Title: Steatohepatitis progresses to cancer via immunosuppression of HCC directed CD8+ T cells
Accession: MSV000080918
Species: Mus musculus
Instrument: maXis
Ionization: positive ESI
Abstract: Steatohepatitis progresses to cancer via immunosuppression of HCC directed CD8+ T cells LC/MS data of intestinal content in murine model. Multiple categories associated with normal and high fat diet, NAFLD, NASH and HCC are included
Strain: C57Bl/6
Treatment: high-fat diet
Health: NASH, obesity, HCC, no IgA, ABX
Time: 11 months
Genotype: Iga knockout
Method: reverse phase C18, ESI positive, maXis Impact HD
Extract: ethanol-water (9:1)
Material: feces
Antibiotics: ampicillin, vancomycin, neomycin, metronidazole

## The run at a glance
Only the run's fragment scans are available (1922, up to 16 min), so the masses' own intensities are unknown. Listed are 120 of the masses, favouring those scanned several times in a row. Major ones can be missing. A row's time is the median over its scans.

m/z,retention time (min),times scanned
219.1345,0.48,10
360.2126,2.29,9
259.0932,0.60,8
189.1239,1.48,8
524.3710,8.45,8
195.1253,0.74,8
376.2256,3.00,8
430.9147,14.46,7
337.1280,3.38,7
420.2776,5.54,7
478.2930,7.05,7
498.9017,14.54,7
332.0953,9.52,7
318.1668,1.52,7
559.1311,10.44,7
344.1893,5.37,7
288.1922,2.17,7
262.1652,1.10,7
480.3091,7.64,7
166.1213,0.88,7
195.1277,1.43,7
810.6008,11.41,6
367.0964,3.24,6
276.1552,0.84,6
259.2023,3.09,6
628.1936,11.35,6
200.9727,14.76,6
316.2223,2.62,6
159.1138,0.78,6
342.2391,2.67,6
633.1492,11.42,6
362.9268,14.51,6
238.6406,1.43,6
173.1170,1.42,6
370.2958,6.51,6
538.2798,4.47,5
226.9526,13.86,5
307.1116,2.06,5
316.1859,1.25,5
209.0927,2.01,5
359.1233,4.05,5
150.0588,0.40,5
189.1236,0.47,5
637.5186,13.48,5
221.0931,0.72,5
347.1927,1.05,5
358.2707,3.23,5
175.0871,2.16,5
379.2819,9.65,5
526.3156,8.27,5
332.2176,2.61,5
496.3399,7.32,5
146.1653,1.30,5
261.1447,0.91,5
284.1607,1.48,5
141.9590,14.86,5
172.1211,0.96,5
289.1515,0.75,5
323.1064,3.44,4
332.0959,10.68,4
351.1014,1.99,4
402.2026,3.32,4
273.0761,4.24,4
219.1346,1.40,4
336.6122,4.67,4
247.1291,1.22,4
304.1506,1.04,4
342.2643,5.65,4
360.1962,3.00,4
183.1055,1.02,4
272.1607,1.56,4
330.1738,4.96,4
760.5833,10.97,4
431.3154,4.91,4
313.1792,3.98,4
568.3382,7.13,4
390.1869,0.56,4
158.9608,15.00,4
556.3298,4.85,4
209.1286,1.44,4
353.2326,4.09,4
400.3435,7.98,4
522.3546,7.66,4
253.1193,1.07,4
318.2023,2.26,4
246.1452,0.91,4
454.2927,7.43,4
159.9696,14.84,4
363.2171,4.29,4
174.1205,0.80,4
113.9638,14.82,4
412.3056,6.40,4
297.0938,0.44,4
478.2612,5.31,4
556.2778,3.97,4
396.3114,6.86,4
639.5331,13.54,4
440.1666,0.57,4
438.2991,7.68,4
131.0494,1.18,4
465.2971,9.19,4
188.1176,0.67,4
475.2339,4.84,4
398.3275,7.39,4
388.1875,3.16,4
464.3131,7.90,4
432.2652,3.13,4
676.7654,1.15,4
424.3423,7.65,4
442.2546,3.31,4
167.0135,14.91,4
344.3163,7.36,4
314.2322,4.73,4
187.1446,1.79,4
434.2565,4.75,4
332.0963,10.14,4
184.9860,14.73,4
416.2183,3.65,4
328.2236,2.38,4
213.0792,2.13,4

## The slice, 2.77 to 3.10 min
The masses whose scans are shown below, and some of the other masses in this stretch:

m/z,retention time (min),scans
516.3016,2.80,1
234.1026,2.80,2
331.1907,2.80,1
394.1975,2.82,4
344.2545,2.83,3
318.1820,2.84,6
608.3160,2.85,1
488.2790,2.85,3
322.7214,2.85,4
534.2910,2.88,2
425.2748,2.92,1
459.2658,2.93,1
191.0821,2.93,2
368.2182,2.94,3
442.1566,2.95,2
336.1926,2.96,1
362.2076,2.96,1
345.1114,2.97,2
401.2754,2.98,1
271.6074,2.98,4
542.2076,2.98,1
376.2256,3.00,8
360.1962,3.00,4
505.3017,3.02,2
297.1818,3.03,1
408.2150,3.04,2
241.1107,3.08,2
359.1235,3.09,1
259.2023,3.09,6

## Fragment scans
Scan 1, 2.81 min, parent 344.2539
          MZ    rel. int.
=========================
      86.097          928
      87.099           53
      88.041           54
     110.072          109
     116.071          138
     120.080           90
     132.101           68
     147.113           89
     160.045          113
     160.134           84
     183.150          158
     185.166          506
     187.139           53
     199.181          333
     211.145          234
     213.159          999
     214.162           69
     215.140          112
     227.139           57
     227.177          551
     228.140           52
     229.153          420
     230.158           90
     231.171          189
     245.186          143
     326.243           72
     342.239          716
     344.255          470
Ion C17H34N3O4+, likely [M+H]+ of C17H33N3O4; structure open.
Fragment ions: 344.255: C17H34N3O4+ precursor; 326.243: C17H32N3O3+ (H2O lost); 245.186: C12H25N2O3+ (C5H9NO lost); 231.171: C11H23N2O3+; 229.153: C11H21N2O3+; 227.177: C12H23N2O2+; 227.139: C11H19N2O3+; 215.140: C10H19N2O3+; 213.159: C11H21N2O2+; 211.145: C11H19N2O2+; 199.181: C11H23N2O+; 185.166: C10H21N2O+; 183.150: C10H19N2O+; 160.134: C8H18NO2+; 147.113: C6H15N2O2+; 132.101: C6H14NO2+; 120.080: C8H10N+; 116.071: C5H10NO2+; 88.041: C3H6NO2+; 86.097: C5H12N+

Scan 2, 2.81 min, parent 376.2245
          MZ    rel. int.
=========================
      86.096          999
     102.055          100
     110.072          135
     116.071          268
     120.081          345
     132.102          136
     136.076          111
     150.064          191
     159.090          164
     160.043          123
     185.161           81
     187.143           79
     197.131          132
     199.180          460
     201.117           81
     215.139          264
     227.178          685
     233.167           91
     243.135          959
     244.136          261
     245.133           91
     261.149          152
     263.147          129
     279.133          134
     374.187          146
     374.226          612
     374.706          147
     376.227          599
Tentatively Leu-Phe-Pro, CC(C)CC(N)C(=O)NC(Cc1ccccc1)C(=O)N1CCCC1C(=O)O or a related isomer (C20H29N3O4, [M+H]+). This scan alone may not settle the call.
Fragment ions: 376.227: C20H30N3O4+ precursor; 279.133: C14H19N2O4+ (C6H11N lost); 261.149: C16H21O3+; 245.133: C19H17+; 243.135: C11H19N2O4+; 233.167: C14H21N2O+; 215.139: C10H19N2O3+; 199.180: C11H23N2O+; 187.143: C9H19N2O2+; 159.090: C10H11N2+; 136.076: C8H10NO+; 132.102: C6H14NO2+; 120.081: C8H10N+; 116.071: C5H10NO2+; 110.072: C5H8N3+; 102.055: C4H8NO2+; 86.096: C5H12N+

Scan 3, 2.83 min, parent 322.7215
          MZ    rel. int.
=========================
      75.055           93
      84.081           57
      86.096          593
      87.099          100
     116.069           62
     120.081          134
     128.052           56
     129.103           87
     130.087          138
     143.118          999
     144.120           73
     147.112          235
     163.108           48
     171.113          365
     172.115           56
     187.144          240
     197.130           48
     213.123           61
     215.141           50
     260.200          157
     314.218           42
By mass alone: 116.069 C5H10NO2+, 86.096 C5H12N+, 84.081 C5H10N+, 75.055 C2H7N2O+.

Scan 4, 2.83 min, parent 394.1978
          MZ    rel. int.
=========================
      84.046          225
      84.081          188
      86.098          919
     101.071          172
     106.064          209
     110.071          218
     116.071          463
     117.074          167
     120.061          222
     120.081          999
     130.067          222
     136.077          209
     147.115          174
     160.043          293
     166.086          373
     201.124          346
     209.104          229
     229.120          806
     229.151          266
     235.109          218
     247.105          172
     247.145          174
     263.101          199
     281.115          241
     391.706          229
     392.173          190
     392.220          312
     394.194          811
Ion C19H28N3O6+, likely [M+H]+ of C19H27N3O6; structure open.
Fragment ions: 394.194: C19H28N3O6+ precursor; 263.101: C13H15N2O4+; 247.145: C14H19N2O2+; 201.124: C9H17N2O3+; 166.086: C9H12NO2+; 147.115: C6H15N2O2+; 136.077: C8H10NO+; 120.081: C8H10N+; 116.071: C5H10NO2+; 110.071: C5H8N3+; 106.064: C7H8N+; 101.071: C4H9N2O+; 86.098: C5H12N+; 84.081: C5H10N+; 84.046: C4H6NO+
Candidates for C19H27N3O6 [M+H]+, with the chance of each: 0.22 Leu-Asp-Phe, CC(C)CC(N)C(=O)NC(CC(=O)O)C(=O)NC(Cc1ccccc1)C(=O)O; 0.14 Asp-Leu-Phe, CC(C)CC(NC(=O)C(N)CC(=O)O)C(=O)NC(Cc1ccccc1)C(=O)O; 0.03 Asp-Ile-Phe, CCC(C)C(NC(=O)C(N)CC(=O)O)C(=O)NC(Cc1ccccc1)C(=O)O; 0.61 other

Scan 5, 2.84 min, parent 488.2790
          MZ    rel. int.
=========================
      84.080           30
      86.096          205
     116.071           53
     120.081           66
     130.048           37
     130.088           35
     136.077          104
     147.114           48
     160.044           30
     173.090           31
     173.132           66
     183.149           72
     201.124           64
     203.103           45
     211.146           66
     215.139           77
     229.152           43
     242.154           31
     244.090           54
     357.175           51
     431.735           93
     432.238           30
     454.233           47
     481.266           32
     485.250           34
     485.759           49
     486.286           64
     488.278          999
By mass alone: 116.071 C5H10NO2+, 86.096 C5H12N+, 84.080 C5H10N+.

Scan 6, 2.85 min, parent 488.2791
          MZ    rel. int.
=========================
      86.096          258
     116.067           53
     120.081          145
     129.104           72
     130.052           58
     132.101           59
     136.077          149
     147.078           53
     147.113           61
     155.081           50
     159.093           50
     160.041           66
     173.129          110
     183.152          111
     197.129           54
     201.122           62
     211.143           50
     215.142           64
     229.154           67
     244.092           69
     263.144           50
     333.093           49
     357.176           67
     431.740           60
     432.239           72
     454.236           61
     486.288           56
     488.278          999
By mass alone: 129.104 C6H13N2O+, 120.081 C8H10N+, 86.096 C5H12N+.

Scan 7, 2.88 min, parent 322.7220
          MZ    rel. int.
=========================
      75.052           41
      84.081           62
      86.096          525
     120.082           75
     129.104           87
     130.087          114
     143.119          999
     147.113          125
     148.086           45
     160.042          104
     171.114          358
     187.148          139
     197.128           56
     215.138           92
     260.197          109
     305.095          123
By mass alone: 86.096 C5H12N+, 84.081 C5H10N+.

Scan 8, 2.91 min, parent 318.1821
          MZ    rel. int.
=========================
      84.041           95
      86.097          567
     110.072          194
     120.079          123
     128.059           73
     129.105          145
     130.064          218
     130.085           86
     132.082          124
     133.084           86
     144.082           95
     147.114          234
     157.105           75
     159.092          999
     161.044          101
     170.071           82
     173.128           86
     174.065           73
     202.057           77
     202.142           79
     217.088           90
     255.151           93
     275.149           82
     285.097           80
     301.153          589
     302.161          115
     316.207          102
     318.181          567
Ion C17H24N3O3+, likely [M+H]+ of C17H23N3O3; structure open.
Fragment ions: 318.181: C17H24N3O3+ precursor; 301.153: C17H21N2O3+ (NH3 lost); 255.151: C16H19N2O+ (CH5NO2 lost); 217.088: C13H13O3+; 202.142: C10H20NO3+; 174.065: C9H8N3O+; 173.128: C8H17N2O2+; 170.071: C10H8N3+; 159.092: C10H11N2+; 147.114: C6H15N2O2+; 144.082: C10H10N+; 132.082: C9H10N+; 130.085: C6H12NO2+; 130.064: C9H8N+; 110.072: C5H8N3+; 86.097: C5H12N+

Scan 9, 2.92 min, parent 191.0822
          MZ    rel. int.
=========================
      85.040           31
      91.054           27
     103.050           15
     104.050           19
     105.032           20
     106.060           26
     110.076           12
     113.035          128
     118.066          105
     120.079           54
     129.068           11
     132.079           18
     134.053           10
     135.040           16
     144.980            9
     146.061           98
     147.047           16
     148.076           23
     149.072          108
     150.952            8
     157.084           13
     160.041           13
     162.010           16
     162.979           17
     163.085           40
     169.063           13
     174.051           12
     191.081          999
Ion C10H11N2O2+, likely [M+H]+ of C10H10N2O2; structure open.
Fragment ions: 191.081: C10H11N2O2+ precursor; 163.085: C9H11N2O+ (CO lost); 149.072: C8H9N2O+ (C2H2O lost); 148.076: C9H10NO+ (HNCO lost); 146.061: C9H8NO+ (CH3NO lost); 132.079: C9H10N+ (CHNO2 lost); 118.066: C8H8N+ (C2H3NO2 lost); 113.035: C4H5N2O2+ (C6H6 lost); 105.032: C7H5O+ (C3H6N2O lost); 104.050: C7H6N+ (C3H5NO2 lost); 103.050: C3H7N2O2+ (C7H4 lost); 91.054: C7H7+; 85.040: C3H5N2O+

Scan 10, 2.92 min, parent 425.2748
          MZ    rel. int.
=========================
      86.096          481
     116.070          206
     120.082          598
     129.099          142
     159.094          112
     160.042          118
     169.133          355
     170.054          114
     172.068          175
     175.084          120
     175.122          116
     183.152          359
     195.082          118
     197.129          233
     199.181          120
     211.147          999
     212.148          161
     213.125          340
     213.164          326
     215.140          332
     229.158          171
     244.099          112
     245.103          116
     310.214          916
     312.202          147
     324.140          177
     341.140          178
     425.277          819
Ion C21H37N4O5+, likely [M+H]+ of C21H36N4O5; structure open.
Fragment ions: 425.277: C21H37N4O5+ precursor; 310.214: C16H28N3O3+; 229.158: C16H21O+; 215.140: C10H19N2O3+; 213.164: C16H21+; 213.125: C10H17N2O3+; 211.147: C16H19+; 199.181: C11H23N2O+; 197.129: C10H17N2O2+; 195.082: C14H11O+; 175.122: C11H15N2+; 170.054: C6H8N3O3+; 169.133: C9H17N2O+; 120.082: C8H10N+; 116.070: C5H10NO2+; 86.096: C5H12N+
Candidates for C21H36N4O5 [M+H]+, with the chance of each: 0.09 CC(C)CC(N)C(=O)N1CCCC1C(=O)NC(C(=O)N1CCCC1C(=O)O)C(C)C (in silico); 0.03 CCC(C)C(N)C(=O)N1CCCC1C(=O)NC(C(=O)N1CCCC1C(=O)O)C(C)C (in silico); 0.88 other

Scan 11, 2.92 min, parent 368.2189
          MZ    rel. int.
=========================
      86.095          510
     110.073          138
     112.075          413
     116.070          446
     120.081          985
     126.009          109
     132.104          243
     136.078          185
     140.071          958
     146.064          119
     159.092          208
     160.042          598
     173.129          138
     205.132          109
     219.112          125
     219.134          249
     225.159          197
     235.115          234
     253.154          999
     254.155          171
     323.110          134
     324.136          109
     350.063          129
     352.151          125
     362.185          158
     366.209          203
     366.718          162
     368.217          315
Ion C18H30N3O5+, likely [M+H]+ of C18H29N3O5; structure open.
Fragment ions: 368.217: C18H30N3O5+ precursor; 253.154: C13H21N2O3+; 225.159: C12H21N2O2+; 219.134: C9H19N2O4+; 219.112: C12H15N2O2+; 205.132: C12H17N2O+; 173.129: C8H17N2O2+; 159.092: C10H11N2+; 140.071: C7H10NO2+; 120.081: C8H10N+; 116.070: C5H10NO2+; 112.075: C6H10NO+; 86.095: C5H12N+

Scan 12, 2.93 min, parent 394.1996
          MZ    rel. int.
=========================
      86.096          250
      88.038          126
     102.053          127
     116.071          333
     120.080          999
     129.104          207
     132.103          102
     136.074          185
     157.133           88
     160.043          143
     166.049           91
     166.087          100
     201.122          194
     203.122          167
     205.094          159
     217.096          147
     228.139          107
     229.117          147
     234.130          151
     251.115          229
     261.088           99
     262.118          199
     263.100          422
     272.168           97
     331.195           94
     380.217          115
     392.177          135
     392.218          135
Ion C19H28N3O6+, likely [M+H]+ of C19H27N3O6; structure open. This scan alone may not settle the call.
Fragment ions: 263.100: C13H15N2O4+; 262.118: C13H16N3O3+; 234.130: C17H16N+; 229.117: C10H17N2O4+; 228.139: C15H18NO+; 217.096: C12H13N2O2+; 201.122: C9H17N2O3+; 166.087: C9H12NO2+; 166.049: C8H8NO3+; 157.133: C8H17N2O+; 136.074: C8H10NO+; 132.103: C6H14NO2+; 129.104: C6H13N2O+; 120.080: C8H10N+; 116.071: C5H10NO2+; 88.038: C3H6NO2+; 86.096: C5H12N+
Candidates for C19H27N3O6 [M+H]+, with the chance of each: 0.05 Ile-Asp-Phe, CCC(C)C(N)C(=O)NC(CC(=O)O)C(=O)NC(Cc1ccccc1)C(=O)O; 0.05 Leu-Asp-Phe, CC(C)CC(N)C(=O)NC(CC(=O)O)C(=O)NC(Cc1ccccc1)C(=O)O; 0.90 other

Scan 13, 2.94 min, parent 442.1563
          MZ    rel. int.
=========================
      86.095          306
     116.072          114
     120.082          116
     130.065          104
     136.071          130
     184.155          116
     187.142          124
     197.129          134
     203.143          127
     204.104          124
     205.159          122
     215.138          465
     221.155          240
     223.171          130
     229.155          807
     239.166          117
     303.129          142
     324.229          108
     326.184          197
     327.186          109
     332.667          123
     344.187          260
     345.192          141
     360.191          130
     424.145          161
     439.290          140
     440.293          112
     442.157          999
Candidate ion formulas, none certain: C20H29ClN3O4S+, score 0.12. Precursor loses H2O to 424.145. By mass alone: 116.072 C5H10NO2+, 86.095 C5H12N+.

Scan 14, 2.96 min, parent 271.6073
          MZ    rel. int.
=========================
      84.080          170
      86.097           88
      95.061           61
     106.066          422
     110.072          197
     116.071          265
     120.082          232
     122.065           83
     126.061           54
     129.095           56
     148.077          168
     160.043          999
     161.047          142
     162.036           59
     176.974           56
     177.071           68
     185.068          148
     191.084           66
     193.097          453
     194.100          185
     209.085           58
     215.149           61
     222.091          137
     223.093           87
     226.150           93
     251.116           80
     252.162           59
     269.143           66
No annotation.

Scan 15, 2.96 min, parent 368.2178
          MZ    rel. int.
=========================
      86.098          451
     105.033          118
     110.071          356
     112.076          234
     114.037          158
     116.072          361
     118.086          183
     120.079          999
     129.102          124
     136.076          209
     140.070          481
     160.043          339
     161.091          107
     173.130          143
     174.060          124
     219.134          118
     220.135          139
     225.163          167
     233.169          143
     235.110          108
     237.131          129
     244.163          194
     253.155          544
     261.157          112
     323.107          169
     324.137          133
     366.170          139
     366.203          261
Ion C18H30N3O5+, likely [M+H]+ of C18H29N3O5; structure open. This scan alone may not settle the call.
Fragment ions: 253.155: C13H21N2O3+; 244.163: C11H22N3O3+; 225.163: C17H21+; 220.135: C13H18NO2+; 219.134: C9H19N2O4+; 173.130: C8H17N2O2+; 161.091: C6H13N2O3+; 140.070: C7H10NO2+; 136.076: C8H10NO+; 129.102: C6H13N2O+; 120.079: C8H10N+; 118.086: C5H12NO2+; 116.072: C5H10NO2+; 112.076: C6H10NO+; 110.071: C5H8N3+; 105.033: C7H5O+; 86.098: C5H12N+

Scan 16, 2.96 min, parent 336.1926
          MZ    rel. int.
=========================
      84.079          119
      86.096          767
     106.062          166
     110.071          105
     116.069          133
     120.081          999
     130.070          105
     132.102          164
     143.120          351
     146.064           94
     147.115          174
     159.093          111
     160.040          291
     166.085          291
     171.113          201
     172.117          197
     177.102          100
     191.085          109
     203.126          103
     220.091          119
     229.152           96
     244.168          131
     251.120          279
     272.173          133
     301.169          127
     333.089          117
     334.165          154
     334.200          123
Tentative composition C17H26N3O4+.
Fragment ions: 251.120: C16H15N2O+; 191.085: C15H11+; 177.102: C10H13N2O+; 171.113: C8H15N2O2+; 166.085: C9H12NO2+; 160.040: C9H6NO2+; 159.093: C10H11N2+; 143.120: C7H15N2O+; 132.102: C6H14NO2+; 120.081: C8H10N+; 116.069: C5H10NO2+; 110.071: C5H8N3+; 86.096: C5H12N+; 84.079: C5H10N+
Candidates for C17H25N3O4 [M+H]+, with the chance of each: 0.20 Gly-Leu-Phe, CC(C)CC(NC(=O)CN)C(=O)NC(Cc1ccccc1)C(=O)O; 0.16 Leu-Gly-Phe, CC(C)CC(N)C(=O)NCC(=O)NC(Cc1ccccc1)C(=O)O; 0.04 Gly-Ile-Phe, CCC(C)C(NC(=O)CN)C(=O)NC(Cc1ccccc1)C(=O)O; 0.03 Ile-Gly-Phe, CCC(C)C(N)C(=O)NCC(=O)NC(Cc1ccccc1)C(=O)O; 0.57 other

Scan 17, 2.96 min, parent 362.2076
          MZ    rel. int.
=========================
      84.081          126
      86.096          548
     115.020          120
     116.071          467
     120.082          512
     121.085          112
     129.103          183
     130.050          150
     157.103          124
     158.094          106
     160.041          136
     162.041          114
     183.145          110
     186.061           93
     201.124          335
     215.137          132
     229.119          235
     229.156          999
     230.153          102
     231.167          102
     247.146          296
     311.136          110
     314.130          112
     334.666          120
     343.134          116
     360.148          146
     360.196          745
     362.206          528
Ion C19H28N3O4+, likely [M+H]+ of C19H27N3O4; structure open. This scan alone may not settle the call.
Fragment ions: 362.206: C19H28N3O4+ precursor; 247.146: C14H19N2O2+; 230.153: C15H20NO+; 229.156: C11H21N2O3+; 229.119: C10H17N2O4+; 215.137: C10H19N2O3+; 201.124: C9H17N2O3+; 130.050: C5H8NO3+; 129.103: C6H13N2O+; 120.082: C8H10N+; 116.071: C5H10NO2+; 86.096: C5H12N+; 84.081: C5H10N+

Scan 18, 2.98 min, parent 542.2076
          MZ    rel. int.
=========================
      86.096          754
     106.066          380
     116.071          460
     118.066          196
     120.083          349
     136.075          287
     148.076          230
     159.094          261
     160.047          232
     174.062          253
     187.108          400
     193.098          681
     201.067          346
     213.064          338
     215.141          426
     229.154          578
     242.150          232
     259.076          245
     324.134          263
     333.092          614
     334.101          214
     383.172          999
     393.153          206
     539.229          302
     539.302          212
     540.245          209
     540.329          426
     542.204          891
By mass alone: 116.071 C5H10NO2+, 86.096 C5H12N+.

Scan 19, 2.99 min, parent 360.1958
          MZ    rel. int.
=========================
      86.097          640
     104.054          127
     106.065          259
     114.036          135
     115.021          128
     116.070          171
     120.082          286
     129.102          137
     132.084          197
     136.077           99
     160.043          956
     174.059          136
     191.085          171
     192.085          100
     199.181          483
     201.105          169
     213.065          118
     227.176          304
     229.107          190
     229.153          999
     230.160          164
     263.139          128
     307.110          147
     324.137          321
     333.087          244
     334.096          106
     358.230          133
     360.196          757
Ion C16H30N3O4S+, likely [M+H]+ of C16H29N3O4S; structure open. This scan alone may not settle the call.
Fragment ions: 360.196: C16H30N3O4S+ precursor; 263.139: C14H19N2O3+; 229.153: C11H21N2O3+; 229.107: C15H17S+; 227.176: C12H23N2O2+; 201.105: C9H17N2OS+; 199.181: C11H23N2O+; 192.085: C11H14NS+; 174.059: C7H12NO2S+; 160.043: C6H10NO2S+; 136.077: C5H14NOS+; 132.084: C6H14NS+; 129.102: C6H13N2O+; 120.082: C8H10N+; 116.070: C5H10NO2+; 115.021: C5H7OS+; 114.036: C5H8NS+; 106.065: C7H8N+; 104.054: C4H10NS+; 86.097: C5H12N+

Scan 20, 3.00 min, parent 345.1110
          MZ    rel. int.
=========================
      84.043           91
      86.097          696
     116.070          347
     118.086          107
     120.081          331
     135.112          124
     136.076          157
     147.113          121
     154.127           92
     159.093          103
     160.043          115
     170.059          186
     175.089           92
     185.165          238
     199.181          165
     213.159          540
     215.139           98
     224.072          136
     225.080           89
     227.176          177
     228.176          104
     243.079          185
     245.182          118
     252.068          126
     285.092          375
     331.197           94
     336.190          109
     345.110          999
Candidate ion formulas, none certain: C14H21N2O6S+, score 0.09. Precursor loses C2H4O2 to 285.092. By mass alone: 118.086 C5H12NO2+, 116.070 C5H10NO2+, 86.097 C5H12N+.

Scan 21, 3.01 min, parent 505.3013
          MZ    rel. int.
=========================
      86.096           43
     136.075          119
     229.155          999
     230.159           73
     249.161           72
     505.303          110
Tentatively CCC(C)C(NC(=O)C1CCCN1C(=O)C(NC(=O)C(N)Cc1ccc(O)cc1)C(C)CC)C(=O)O or a related isomer (C26H40N4O6, [M+H]+).
Fragment ions: 505.303: C26H41N4O6+ precursor; 249.161: C14H21N2O2+; 229.155: C11H21N2O3+; 136.075: C8H10NO+; 86.096: C5H12N+
Candidates for C26H40N4O6 [M+H]+, with the chance of each: 0.38 CCC(C)C(NC(=O)C1CCCN1C(=O)C(NC(=O)C(N)Cc1ccc(O)cc1)C(C)CC)C(=O)O; 0.03 CCC(C)C(NC(=O)C1CCCN1C(=O)C(CC(C)C)NC(=O)C(N)Cc1ccc(O)cc1)C(=O)O (in silico); 0.03 CCC(C)C(NC(=O)C(N)Cc1ccc(O)cc1)C(=O)N1CCCC1C(=O)NC(CC(C)C)C(=O)O (in silico); 0.56 other

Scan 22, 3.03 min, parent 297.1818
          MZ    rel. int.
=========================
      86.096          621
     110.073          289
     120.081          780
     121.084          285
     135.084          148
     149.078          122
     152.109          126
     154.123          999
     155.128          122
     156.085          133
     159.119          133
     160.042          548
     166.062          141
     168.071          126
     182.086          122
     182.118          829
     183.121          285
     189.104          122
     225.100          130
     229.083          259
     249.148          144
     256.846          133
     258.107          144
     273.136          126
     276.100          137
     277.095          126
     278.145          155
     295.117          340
Ion formula C15H25N2O4+; adduct and structure open. This scan alone may not settle the call.

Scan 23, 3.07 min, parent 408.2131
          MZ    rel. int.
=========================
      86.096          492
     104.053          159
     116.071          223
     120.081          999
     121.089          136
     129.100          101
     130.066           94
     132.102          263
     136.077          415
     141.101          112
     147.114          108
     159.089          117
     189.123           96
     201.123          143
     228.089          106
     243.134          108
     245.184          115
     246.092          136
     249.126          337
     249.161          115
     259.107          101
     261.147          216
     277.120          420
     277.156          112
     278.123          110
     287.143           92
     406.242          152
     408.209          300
Ion C20H30N3O6+, likely [M+H]+ of C20H29N3O6; structure open.
Fragment ions: 408.209: C20H30N3O6+ precursor; 277.156: C15H21N2O3+; 261.147: C16H21O3+; 259.107: C14H15N2O3+; 249.126: C18H17O+; 246.092: C17H12NO+; 245.184: C12H25N2O3+; 243.134: C11H19N2O4+; 201.123: C9H17N2O3+; 189.123: C8H17N2O3+; 147.114: C6H15N2O2+; 141.101: C7H13N2O+; 136.077: C8H10NO+; 132.102: C6H14NO2+; 130.066: C9H8N+; 120.081: C8H10N+; 116.071: C5H10NO2+; 86.096: C5H12N+
Candidates for C20H29N3O6 [M+H]+, with the chance of each: 0.19 Phe-Glu-Leu, CC(C)CC(NC(=O)C(CCC(=O)O)NC(=O)C(N)Cc1ccccc1)C(=O)O; 0.11 Phe-Glu-Ile, CCC(C)C(NC(=O)C(CCC(=O)O)NC(=O)C(N)Cc1ccccc1)C(=O)O; 0.06 Glu-Phe-Leu, CC(C)CC(NC(=O)C(Cc1ccccc1)NC(=O)C(N)CCC(=O)O)C(=O)O; 0.64 other

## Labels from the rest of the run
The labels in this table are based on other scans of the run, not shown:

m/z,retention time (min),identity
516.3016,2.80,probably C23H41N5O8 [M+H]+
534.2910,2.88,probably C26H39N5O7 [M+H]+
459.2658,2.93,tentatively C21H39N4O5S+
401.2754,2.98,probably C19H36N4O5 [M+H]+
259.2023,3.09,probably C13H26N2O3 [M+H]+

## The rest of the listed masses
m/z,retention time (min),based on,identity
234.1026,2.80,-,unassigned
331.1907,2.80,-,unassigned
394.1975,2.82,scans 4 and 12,probably C19H27N3O6 [M+H]+
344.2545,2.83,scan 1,probably C17H33N3O4 [M+H]+
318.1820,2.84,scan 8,probably C17H23N3O3 [M+H]+
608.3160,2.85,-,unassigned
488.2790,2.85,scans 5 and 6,unassigned
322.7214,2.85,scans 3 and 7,unassigned
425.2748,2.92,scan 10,probably C21H36N4O5 [M+H]+
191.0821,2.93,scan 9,probably C10H10N2O2 [M+H]+
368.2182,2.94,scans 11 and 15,probably C18H29N3O5 [M+H]+
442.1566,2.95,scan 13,unassigned
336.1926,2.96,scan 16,tentatively C17H26N3O4+
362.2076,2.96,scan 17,probably C19H27N3O4 [M+H]+
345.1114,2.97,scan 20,unassigned
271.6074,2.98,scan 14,unassigned
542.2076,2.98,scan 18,unassigned
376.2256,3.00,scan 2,"tentatively Leu-Phe-Pro or an isomer, C20H29N3O4 [M+H]+"
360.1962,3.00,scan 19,probably C16H29N3O4S [M+H]+
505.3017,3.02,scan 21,"tentatively CCC(C)C(NC(=O)C1CCCN1C(=O)C(NC(=O)C(N)Cc1ccc(O)cc1)C(C)CC)C(=O)O or an isomer, C26H40N4O6 [M+H]+"
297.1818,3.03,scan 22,probably C15H25N2O4+
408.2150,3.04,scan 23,probably C20H29N3O6 [M+H]+
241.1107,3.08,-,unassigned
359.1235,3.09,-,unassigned